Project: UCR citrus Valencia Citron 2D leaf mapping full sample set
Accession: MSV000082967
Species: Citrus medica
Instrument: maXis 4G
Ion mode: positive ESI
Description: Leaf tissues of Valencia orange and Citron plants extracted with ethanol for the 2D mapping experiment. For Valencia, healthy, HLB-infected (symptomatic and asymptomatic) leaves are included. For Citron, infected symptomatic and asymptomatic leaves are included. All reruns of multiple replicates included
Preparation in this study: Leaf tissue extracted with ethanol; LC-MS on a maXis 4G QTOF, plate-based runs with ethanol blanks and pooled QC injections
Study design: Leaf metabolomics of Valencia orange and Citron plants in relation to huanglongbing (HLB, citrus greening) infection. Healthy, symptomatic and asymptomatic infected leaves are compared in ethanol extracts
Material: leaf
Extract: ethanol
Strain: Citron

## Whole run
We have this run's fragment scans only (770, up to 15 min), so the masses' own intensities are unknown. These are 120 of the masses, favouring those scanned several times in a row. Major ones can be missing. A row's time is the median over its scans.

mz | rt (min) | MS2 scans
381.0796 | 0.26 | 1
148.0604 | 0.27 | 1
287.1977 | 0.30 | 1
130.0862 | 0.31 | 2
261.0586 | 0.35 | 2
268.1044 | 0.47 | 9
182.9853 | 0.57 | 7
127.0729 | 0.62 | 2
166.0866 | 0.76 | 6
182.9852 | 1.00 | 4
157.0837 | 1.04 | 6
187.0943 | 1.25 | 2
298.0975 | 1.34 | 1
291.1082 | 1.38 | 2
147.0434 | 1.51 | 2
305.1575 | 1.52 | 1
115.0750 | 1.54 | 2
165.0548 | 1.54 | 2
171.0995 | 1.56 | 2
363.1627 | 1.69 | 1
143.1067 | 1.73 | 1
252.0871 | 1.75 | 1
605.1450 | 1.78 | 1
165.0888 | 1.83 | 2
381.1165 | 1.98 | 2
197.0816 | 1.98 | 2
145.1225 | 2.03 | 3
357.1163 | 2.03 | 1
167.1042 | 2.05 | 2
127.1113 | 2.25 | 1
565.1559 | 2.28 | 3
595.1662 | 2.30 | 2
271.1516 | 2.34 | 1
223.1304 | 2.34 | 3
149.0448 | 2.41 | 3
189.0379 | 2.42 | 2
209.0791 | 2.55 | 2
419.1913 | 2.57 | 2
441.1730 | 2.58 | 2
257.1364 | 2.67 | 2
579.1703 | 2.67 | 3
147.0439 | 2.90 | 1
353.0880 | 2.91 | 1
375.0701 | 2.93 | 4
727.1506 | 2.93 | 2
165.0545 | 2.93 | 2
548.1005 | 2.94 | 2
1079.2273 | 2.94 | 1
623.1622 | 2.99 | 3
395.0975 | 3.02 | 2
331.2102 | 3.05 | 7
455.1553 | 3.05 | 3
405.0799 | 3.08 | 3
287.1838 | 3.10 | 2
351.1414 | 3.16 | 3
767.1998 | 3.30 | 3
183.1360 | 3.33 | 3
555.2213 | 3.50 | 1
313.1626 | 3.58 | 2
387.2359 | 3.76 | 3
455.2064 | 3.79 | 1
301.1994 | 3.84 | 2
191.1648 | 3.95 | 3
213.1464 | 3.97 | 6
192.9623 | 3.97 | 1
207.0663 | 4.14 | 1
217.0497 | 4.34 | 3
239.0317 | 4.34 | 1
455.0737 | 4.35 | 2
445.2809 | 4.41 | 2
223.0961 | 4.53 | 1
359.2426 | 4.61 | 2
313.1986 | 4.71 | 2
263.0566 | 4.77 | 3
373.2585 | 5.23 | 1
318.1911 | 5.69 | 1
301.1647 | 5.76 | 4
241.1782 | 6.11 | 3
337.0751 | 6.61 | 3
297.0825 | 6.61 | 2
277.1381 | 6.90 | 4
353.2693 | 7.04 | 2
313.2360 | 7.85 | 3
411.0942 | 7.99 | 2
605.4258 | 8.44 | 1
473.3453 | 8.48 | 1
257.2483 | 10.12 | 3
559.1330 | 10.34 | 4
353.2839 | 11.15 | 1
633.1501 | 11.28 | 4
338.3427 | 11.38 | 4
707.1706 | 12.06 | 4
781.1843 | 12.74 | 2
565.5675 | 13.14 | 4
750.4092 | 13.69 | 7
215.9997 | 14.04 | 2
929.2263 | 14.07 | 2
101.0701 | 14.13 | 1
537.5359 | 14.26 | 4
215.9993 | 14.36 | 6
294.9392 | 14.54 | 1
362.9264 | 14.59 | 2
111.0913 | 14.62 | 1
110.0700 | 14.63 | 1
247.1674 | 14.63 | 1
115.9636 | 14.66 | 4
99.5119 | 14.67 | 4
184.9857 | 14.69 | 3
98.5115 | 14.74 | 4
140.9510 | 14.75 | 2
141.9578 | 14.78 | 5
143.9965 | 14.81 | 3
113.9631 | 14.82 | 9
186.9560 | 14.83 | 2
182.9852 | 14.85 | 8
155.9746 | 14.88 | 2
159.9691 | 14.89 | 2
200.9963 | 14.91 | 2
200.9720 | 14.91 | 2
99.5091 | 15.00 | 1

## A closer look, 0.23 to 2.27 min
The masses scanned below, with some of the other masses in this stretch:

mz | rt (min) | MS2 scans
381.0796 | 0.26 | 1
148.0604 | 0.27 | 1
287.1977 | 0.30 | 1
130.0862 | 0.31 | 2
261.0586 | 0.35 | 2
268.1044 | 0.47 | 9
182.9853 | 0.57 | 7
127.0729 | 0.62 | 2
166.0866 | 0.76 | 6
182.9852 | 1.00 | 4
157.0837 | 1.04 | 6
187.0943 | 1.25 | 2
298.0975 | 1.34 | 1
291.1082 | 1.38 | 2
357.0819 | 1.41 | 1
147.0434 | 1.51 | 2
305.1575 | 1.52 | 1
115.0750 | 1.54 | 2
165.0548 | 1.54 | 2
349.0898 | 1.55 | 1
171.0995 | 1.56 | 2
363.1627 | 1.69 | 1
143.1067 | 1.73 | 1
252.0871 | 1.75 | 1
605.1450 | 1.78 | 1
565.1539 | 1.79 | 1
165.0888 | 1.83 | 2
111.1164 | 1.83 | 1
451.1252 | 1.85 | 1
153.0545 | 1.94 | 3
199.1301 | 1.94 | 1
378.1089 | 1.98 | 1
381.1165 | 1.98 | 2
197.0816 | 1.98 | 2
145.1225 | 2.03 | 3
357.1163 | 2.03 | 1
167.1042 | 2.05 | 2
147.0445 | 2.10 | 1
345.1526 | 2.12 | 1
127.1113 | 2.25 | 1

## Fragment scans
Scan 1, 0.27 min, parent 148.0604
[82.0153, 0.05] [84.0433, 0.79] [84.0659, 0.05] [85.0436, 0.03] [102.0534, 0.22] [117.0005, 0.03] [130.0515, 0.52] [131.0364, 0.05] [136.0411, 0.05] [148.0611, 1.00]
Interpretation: [M+H]+ of C5H9NO4, probably glutamic acid, NC(CCC(=O)O)C(=O)O. Class: Carboxylic acids and derivatives. A better scan would help confirm this.
Assigned peaks: 84.0433: C4H6NO+ loss of CH2O2 + H2O; 102.0534: C4H8NO2+ loss of CH2O2; 148.0611: C5H10NO4+ (precursor)
Candidates for C5H9NO4 [M+H]+, with the chance of each: glutamic acid, NC(CCC(=O)O)C(=O)O (86%); not listed (14%)

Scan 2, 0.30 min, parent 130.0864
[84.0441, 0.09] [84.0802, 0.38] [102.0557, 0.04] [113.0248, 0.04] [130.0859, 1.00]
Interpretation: Tentatively Pipecolic acid, O=C(O)C1CCCCN1 (C6H11NO2, [M+H]+). Class: Carboxylic acids and derivatives.
Assigned peaks: 84.0441: C4H6NO+ loss of C2H6O; 84.0802: C5H10N+ loss of CH2O2; 102.0557: C4H8NO2+ loss of C2H4; 130.0859: C6H12NO2+ (precursor)
Candidates for C6H11NO2 [M+H]+, with the chance of each: Pipecolic acid, O=C(O)C1CCCCN1 (68%); not listed (32%)

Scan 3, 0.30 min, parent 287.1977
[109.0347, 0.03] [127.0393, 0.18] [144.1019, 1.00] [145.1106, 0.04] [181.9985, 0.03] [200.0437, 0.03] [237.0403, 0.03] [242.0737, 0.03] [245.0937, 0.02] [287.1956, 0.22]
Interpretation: Ion formula probably C14H27N2O4+. A better scan would help confirm this.
Assigned peaks: 127.0393: C6H7O3+; 144.1019: C7H14NO2+; 287.1956: C14H27N2O4+ (precursor)

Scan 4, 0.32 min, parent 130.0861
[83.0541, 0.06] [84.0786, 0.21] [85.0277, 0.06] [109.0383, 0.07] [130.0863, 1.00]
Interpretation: The ion is C6H12NO2+.

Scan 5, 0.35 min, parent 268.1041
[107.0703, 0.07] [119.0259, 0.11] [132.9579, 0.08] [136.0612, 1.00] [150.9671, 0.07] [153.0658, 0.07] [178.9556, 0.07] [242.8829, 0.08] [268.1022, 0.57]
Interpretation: Ion formula probably C10H14N5O4+.
Assigned peaks: 107.0703: C4H11O3+; 136.0612: C5H6N5+; 153.0658: C7H9N2O2+; 268.1022: C10H14N5O4+ (precursor)
Candidates for C10H13N5O4 [M+H]+, with the chance of each: 2-(6-aminopurin-9-yl)-5-methoxyoxolane-3,4-diol, COC1OC(n2cnc3c(N)ncnc32)C(O)C1O (11%); Adenosine, Nc1ncnc2c1ncn2C1OC(CO)C(O)C1O (5%); 2-(hydroxymethyl)-5-(2-imino-1H-purin-9-yl)oxolane-3,4-diol, N=c1nc2c(c[nH]1)ncn2C1OC(CO)C(O)C1O (3%); not listed (81%)

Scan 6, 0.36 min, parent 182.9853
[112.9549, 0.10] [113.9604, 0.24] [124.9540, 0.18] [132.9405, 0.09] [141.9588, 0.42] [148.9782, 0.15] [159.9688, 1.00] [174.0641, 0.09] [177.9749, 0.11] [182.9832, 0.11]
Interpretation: Likely inorganic or metal-containing ion.

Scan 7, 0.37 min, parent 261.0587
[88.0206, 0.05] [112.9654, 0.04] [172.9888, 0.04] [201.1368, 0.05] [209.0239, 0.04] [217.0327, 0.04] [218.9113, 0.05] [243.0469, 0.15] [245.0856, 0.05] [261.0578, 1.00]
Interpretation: Ion formula probably C8H14NaO8+. A better scan would help confirm this.

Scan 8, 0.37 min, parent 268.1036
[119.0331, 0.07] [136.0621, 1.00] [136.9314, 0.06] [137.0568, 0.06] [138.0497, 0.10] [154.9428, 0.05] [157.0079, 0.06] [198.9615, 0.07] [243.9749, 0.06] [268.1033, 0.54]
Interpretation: [M+H]+ of C10H13N5O4, probably Adenosine, Nc1ncnc2c1ncn2C1OC(CO)C(O)C1O.
Assigned peaks: 119.0331: C4H7O4+; 136.0621: C5H6N5+ protonated adenine; 268.1033: C10H14N5O4+ (precursor)
Candidates for C10H13N5O4 [M+H]+, with the chance of each: Adenosine, Nc1ncnc2c1ncn2C1OC(CO)C(O)C1O (75%); not listed (25%)

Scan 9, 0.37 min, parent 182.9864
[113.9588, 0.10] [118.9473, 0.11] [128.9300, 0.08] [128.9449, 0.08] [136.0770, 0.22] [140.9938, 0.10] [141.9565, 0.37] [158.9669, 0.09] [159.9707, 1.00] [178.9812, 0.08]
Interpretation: Likely inorganic or metal-containing ion. A better scan would help confirm this.

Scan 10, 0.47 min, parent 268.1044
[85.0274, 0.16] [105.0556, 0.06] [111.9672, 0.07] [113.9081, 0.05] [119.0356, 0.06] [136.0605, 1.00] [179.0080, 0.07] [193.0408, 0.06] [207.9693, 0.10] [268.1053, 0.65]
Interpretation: [M+H]+ of C10H13N5O4, probably Adenosine, Nc1ncnc2c1ncn2C1OC(CO)C(O)C1O.
Assigned peaks: 85.0274: C4H5O2+; 105.0556: C4H9O3+; 119.0356: C5H3N4+; 268.1053: C10H14N5O4+ (precursor)
Candidates for C10H13N5O4 [M+H]+, with the chance of each: Adenosine, Nc1ncnc2c1ncn2C1OC(CO)C(O)C1O (79%); not listed (21%)

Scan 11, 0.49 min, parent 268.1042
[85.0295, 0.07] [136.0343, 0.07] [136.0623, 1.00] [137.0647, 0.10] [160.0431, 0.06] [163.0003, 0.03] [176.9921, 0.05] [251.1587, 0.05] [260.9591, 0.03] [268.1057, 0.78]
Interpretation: [M+H]+ of C10H13N5O4; a weak lead is Adenosine, Nc1ncnc2c1ncn2C1OC(CO)C(O)C1O or something close to it.
Assigned peaks: 85.0295: C4H5O2+; 136.0623: C5H6N5+; 268.1057: C10H14N5O4+ (precursor)
Candidates for C10H13N5O4 [M+H]+, with the chance of each: Adenosine, Nc1ncnc2c1ncn2C1OC(CO)C(O)C1O (31%); not listed (69%)

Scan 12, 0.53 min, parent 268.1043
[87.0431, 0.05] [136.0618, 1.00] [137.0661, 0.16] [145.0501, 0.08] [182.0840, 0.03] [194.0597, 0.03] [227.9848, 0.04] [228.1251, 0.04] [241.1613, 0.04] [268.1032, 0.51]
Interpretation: [M+H]+ of C10H13N5O4, probably Adenosine, Nc1ncnc2c1ncn2C1OC(CO)C(O)C1O.
Assigned peaks: 87.0431: C4H7O2+; 136.0618: C5H6N5+ protonated adenine; 268.1032: C10H14N5O4+ (precursor)
Candidates for C10H13N5O4 [M+H]+, with the chance of each: Adenosine, Nc1ncnc2c1ncn2C1OC(CO)C(O)C1O (78%); not listed (22%)

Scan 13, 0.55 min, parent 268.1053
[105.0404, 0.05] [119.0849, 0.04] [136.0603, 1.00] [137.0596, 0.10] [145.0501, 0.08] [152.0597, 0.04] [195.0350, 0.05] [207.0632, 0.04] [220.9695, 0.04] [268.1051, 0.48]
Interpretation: C10H14N5O4+; most likely C10H13N5O4 as [M+H]+. No structure assigned. A better scan would help confirm this.
Candidates for C10H13N5O4 [M+H]+, with the chance of each: Adenosine, Nc1ncnc2c1ncn2C1OC(CO)C(O)C1O (10%); not listed (90%)

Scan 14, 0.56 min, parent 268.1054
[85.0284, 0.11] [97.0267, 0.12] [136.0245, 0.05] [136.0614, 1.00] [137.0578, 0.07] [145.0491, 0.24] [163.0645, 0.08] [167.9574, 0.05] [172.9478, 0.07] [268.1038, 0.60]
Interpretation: [M+H]+ of C10H13N5O4; a weak lead is Adenosine, Nc1ncnc2c1ncn2C1OC(CO)C(O)C1O or something close to it.
Assigned peaks: 85.0284: C4H5O2+; 136.0614: C5H6N5+; 268.1038: C10H14N5O4+ (precursor)
Candidates for C10H13N5O4 [M+H]+, with the chance of each: Adenosine, Nc1ncnc2c1ncn2C1OC(CO)C(O)C1O (16%); 2-(hydroxymethyl)-5-(2-imino-1H-purin-9-yl)oxolane-3,4-diol, N=c1nc2c(c[nH]1)ncn2C1OC(CO)C(O)C1O (3%); not listed (81%)

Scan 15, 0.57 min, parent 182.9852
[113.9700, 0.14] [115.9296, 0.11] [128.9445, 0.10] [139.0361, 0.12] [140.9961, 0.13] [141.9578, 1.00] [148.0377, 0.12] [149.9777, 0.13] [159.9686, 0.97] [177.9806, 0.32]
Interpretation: Likely inorganic or metal-containing ion. A better scan would help confirm this.

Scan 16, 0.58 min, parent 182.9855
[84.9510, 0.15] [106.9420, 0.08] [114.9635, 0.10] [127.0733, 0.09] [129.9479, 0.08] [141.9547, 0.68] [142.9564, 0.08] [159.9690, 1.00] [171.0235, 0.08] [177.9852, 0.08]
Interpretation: Likely inorganic or metal-containing ion.

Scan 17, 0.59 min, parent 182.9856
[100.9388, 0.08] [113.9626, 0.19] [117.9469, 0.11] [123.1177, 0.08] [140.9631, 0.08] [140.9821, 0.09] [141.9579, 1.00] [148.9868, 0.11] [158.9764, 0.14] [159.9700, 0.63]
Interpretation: Likely inorganic or metal-containing ion.

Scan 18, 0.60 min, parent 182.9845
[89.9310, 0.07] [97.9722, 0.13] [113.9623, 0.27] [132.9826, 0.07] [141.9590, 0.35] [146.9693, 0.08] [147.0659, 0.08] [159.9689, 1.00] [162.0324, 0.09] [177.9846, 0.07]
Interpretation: Likely inorganic or metal-containing ion.

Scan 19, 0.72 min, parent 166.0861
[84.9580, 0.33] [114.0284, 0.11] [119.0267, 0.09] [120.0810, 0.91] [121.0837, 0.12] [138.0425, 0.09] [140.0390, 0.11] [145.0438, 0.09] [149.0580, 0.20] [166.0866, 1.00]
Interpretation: C9H11NO2, seen as [M+H]+; assigned to Phenylalanine, NC(Cc1ccccc1)C(=O)O. Class: Carboxylic acids and derivatives. A better scan would help confirm this.
Assigned peaks: 120.0810: C8H10N+ phenylalanine immonium; 149.0580: C9H9O2+ loss of NH3; 166.0866: C9H12NO2+ (precursor)
Candidates for C9H11NO2 [M+H]+, with the chance of each: Phenylalanine, NC(Cc1ccccc1)C(=O)O (92%); not listed (8%)

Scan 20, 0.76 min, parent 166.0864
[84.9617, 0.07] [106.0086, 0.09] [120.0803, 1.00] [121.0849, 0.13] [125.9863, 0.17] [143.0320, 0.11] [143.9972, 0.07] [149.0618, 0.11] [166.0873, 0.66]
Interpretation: C9H11NO2, seen as [M+H]+; assigned to Phenylalanine, NC(Cc1ccccc1)C(=O)O. Class: Carboxylic acids and derivatives. A better scan would help confirm this.
Assigned peaks: 120.0803: C8H10N+ phenylalanine immonium; 166.0873: C9H12NO2+ (precursor)
Candidates for C9H11NO2 [M+H]+, with the chance of each: Phenylalanine, NC(Cc1ccccc1)C(=O)O (90%); not listed (10%)

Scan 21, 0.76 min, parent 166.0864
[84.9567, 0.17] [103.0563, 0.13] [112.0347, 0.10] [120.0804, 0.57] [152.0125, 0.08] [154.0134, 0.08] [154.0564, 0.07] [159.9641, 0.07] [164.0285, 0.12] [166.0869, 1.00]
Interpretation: C9H12NO2+; most likely C9H11NO2 as [M+H]+. No structure assigned.

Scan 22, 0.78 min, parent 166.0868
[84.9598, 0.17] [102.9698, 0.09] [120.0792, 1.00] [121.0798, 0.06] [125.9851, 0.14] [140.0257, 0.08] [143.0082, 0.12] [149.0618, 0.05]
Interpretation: C9H11NO2, seen as [M+H]+; assigned to Phenylalanine, NC(Cc1ccccc1)C(=O)O. Class: Carboxylic acids and derivatives. A better scan would help confirm this.
Assigned peaks: 120.0792: C8H10N+ phenylalanine immonium
Candidates for C9H11NO2 [M+H]+, with the chance of each: Phenylalanine, NC(Cc1ccccc1)C(=O)O (91%); not listed (9%)

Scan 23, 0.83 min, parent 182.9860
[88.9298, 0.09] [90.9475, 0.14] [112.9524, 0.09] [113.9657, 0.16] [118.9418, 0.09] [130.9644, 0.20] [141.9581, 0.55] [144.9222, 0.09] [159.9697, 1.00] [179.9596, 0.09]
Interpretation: Likely inorganic or metal-containing ion.

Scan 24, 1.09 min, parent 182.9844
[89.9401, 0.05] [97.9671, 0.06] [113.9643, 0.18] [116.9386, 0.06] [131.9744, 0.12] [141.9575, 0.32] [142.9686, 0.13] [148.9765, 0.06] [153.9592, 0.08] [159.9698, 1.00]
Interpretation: Likely inorganic or metal-containing ion.

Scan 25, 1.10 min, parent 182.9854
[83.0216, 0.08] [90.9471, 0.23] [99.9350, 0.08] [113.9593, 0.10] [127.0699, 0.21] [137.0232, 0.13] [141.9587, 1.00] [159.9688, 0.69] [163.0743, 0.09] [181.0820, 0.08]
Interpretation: Likely inorganic or metal-containing ion. A better scan would help confirm this.

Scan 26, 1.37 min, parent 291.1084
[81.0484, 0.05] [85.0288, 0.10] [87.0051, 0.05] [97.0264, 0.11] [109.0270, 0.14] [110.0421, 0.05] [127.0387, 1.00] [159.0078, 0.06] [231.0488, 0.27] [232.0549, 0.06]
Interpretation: The ion is C12H19O8+. Class: Organooxygen compounds.
Assigned peaks: 85.0288: C4H5O2+; 109.0270: C6H5O2+; 127.0387: C6H7O3+; 231.0488: C9H11O7+ loss of C3H8O
Candidates for C12H20O9 [M+H-H2O]+, with the chance of each: CC(C)OC1OC(COC(=O)CC(=O)O)C(O)C(O)C1O (in silico) (18%); not listed (82%)

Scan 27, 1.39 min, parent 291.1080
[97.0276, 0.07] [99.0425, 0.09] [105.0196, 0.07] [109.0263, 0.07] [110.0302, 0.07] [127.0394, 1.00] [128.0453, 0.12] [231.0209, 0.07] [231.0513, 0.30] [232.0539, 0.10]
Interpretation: Ion formula probably C12H19O8+. A better scan would help confirm this.
Assigned peaks: 97.0276: C5H5O2+; 99.0425: C5H7O2+; 127.0394: C6H7O3+

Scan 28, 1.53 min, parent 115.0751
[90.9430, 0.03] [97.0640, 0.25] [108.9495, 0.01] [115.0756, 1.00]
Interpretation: C6H11O2+; most likely C6H10O2 as [M+H]+. No structure assigned.
Assigned peaks: 97.0640: C6H9O+ loss of H2O; 115.0756: C6H11O2+ (precursor)
Candidates for C6H10O2 [M+H]+, with the chance of each: Hexane-2,5-dione, CC(=O)CCC(C)=O (15%); Cyclopentanecarboxylic acid, O=C(O)C1CCCC1 (5%); 5-Hexanolide, CC1CCCC(=O)O1 (3%); not listed (77%)

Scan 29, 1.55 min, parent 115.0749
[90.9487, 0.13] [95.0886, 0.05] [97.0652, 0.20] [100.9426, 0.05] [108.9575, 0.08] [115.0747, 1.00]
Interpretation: The ion is C6H11O2+. A better scan would help confirm this.

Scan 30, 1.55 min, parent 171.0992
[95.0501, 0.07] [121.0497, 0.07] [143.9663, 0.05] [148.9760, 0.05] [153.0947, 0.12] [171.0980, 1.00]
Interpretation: The ion is C7H16NaO3+. Another ion of the same compound would help confirm this.

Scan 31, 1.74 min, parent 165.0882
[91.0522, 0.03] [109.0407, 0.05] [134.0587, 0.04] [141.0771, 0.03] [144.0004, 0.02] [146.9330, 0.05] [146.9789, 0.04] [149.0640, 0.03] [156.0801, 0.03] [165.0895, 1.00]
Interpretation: Ion formula probably C8H14NaO2+. Another ion of the same compound would help confirm this.

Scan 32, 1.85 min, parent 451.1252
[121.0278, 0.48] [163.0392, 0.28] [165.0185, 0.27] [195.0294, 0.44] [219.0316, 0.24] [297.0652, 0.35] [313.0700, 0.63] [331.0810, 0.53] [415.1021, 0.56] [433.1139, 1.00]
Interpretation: C21H23O11+; most likely C21H22O11 as [M+H]+. No structure assigned.
Assigned peaks: 121.0278: C7H5O2+; 163.0392: C9H7O3+; 165.0185: C8H5O4+; 195.0294: C9H7O5+; 313.0700: C17H13O6+; 331.0810: C17H15O7+; 415.1021: C21H19O9+ loss of 2 H2O; 433.1139: C21H21O10+ loss of H2O
Candidates for C21H22O11 [M+H]+, with the chance of each: 6C-glucosyl-2-hydroxynaringenin, O=C(CC(=O)c1c(O)cc(O)c(C2OC(CO)C(O)C(O)C2O)c1O)c1ccc(O)cc1 (23%); O=C1CC(O)(c2ccc(O)cc2)Oc2c1c(O)cc(O)c2C1OC(CO)C(O)C(O)C1O (8%); not listed (69%)

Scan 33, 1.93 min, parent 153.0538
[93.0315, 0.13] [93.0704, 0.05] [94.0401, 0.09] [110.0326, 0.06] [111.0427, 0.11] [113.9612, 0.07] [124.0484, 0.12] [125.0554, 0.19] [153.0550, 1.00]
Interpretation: C8H9O3+; most likely C8H8O3 as [M+H]+. No structure assigned.

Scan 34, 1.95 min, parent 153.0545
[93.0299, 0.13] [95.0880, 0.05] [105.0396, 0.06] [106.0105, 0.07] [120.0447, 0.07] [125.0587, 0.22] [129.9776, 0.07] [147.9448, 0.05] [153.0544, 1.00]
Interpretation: Tentatively Vanillin, COc1cc(C=O)ccc1O (C8H8O3, [M+H]+).

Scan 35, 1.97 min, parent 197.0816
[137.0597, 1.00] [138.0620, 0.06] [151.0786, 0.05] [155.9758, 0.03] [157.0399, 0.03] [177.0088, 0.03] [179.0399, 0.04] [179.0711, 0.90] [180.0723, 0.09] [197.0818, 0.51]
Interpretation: C10H13O4+; most likely C10H12O4 as [M+H]+. No structure assigned. A better scan would help confirm this.
Assigned peaks: 137.0597: C8H9O2+ loss of C2H4O2; 179.0711: C10H11O3+ loss of H2O; 197.0818: C10H13O4+ (precursor)
Candidates for C10H12O4 [M+H]+, with the chance of each: Xanthoxylin, COc1cc(O)c(C(C)=O)c(OC)c1 (12%); 4-acetyl-3,5-dihydroxy-6,6-dimethylcyclohexa-2,4-dien-1-one, CC(=O)C1=C(O)C(C)(C)C(=O)C=C1O (5%); 2-acetyl-2,3,4,5-tetrahydrooxonine-6,9-dione, CC(=O)C1CCCC(=O)C=CC(=O)O1 (4%); not listed (79%)

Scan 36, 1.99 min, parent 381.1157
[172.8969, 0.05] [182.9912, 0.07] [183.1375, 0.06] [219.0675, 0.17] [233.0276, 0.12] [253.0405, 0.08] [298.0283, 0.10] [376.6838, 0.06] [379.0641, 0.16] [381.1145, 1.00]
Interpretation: Ion formula probably C16H22NaO9+. A better scan would help confirm this.

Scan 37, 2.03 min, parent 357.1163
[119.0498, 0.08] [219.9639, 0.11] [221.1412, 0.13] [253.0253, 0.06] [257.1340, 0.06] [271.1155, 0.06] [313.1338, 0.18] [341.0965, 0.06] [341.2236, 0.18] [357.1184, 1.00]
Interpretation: Mass differences fit C3H2O3 to 271.1155.

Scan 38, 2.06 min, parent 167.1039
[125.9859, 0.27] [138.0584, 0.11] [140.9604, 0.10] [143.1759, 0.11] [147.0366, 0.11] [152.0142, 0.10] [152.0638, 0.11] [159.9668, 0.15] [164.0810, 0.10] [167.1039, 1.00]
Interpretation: Ion formula probably C8H16NaO2+. A better scan would help confirm this.

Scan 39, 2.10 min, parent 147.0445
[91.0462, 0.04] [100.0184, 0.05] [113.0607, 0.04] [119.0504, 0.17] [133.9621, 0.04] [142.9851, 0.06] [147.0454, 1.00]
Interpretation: Mass differences fit CO to 119.0504.

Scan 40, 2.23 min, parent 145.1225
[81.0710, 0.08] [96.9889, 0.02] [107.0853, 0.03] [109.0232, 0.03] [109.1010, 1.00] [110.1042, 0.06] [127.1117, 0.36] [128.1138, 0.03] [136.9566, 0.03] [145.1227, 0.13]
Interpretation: C8H17O2+; most likely C8H16O2 as [M+H]+. No structure assigned.
Assigned peaks: 109.1010: C8H13+ loss of 2 H2O; 127.1117: C8H15O+ loss of H2O; 145.1227: C8H17O2+ (precursor)
Candidates for C8H16O2 [M+H]+, with the chance of each: Tetrahydro-2,5-dimethyl-2H-pyranmethanol, CC1CCC(C)(CO)OC1 (13%); not listed (87%)

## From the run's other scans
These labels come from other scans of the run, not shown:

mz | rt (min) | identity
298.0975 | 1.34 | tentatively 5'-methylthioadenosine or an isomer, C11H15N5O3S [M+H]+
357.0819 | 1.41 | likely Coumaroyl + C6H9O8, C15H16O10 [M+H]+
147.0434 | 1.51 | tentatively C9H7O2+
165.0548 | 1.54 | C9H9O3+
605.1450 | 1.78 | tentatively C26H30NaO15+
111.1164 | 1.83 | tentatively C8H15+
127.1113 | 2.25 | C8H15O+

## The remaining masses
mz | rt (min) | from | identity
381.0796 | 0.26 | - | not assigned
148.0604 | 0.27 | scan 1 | likely glutamic acid, C5H9NO4 [M+H]+
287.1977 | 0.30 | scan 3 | tentatively C14H27N2O4+
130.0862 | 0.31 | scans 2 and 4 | tentatively Pipecolic acid, C6H11NO2 [M+H]+
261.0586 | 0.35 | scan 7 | tentatively C8H14NaO8+
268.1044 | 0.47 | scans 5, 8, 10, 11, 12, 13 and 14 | likely Adenosine, C10H13N5O4 [M+H]+
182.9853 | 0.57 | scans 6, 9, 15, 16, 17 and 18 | probably an inorganic or metal-containing ion
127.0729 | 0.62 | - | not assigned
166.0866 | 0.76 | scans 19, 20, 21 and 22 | likely Phenylalanine, C9H11NO2 [M+H]+
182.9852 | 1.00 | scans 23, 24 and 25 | probably an inorganic or metal-containing ion
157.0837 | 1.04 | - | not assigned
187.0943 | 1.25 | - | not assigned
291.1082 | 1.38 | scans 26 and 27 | C12H19O8+
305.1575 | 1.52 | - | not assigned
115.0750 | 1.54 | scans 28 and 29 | probably C6H10O2 [M+H]+
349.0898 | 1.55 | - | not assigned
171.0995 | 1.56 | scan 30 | probably C7H16NaO3+
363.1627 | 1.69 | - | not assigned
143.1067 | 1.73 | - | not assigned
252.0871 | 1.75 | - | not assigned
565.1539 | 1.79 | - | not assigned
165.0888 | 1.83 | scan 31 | tentatively C8H14NaO2+
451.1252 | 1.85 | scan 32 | probably C21H22O11 [M+H]+
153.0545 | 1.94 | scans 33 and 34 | tentatively Vanillin, C8H8O3 [M+H]+
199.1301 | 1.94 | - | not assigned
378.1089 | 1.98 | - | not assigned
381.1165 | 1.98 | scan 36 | tentatively C16H22NaO9+
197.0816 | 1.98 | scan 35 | probably C10H12O4 [M+H]+
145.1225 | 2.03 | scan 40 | probably C8H16O2 [M+H]+
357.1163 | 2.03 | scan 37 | not assigned
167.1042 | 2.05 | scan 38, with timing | probably [M+Na]+ of the molecule that gives 145.1225 (C8H16O2)
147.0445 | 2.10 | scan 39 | not assigned
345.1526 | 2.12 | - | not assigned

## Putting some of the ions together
- At 2.03 min, 2 masses probably come from one molecule, C8H16O2: 145.1225 [M+H]+ and 167.1042 [M+Na]+.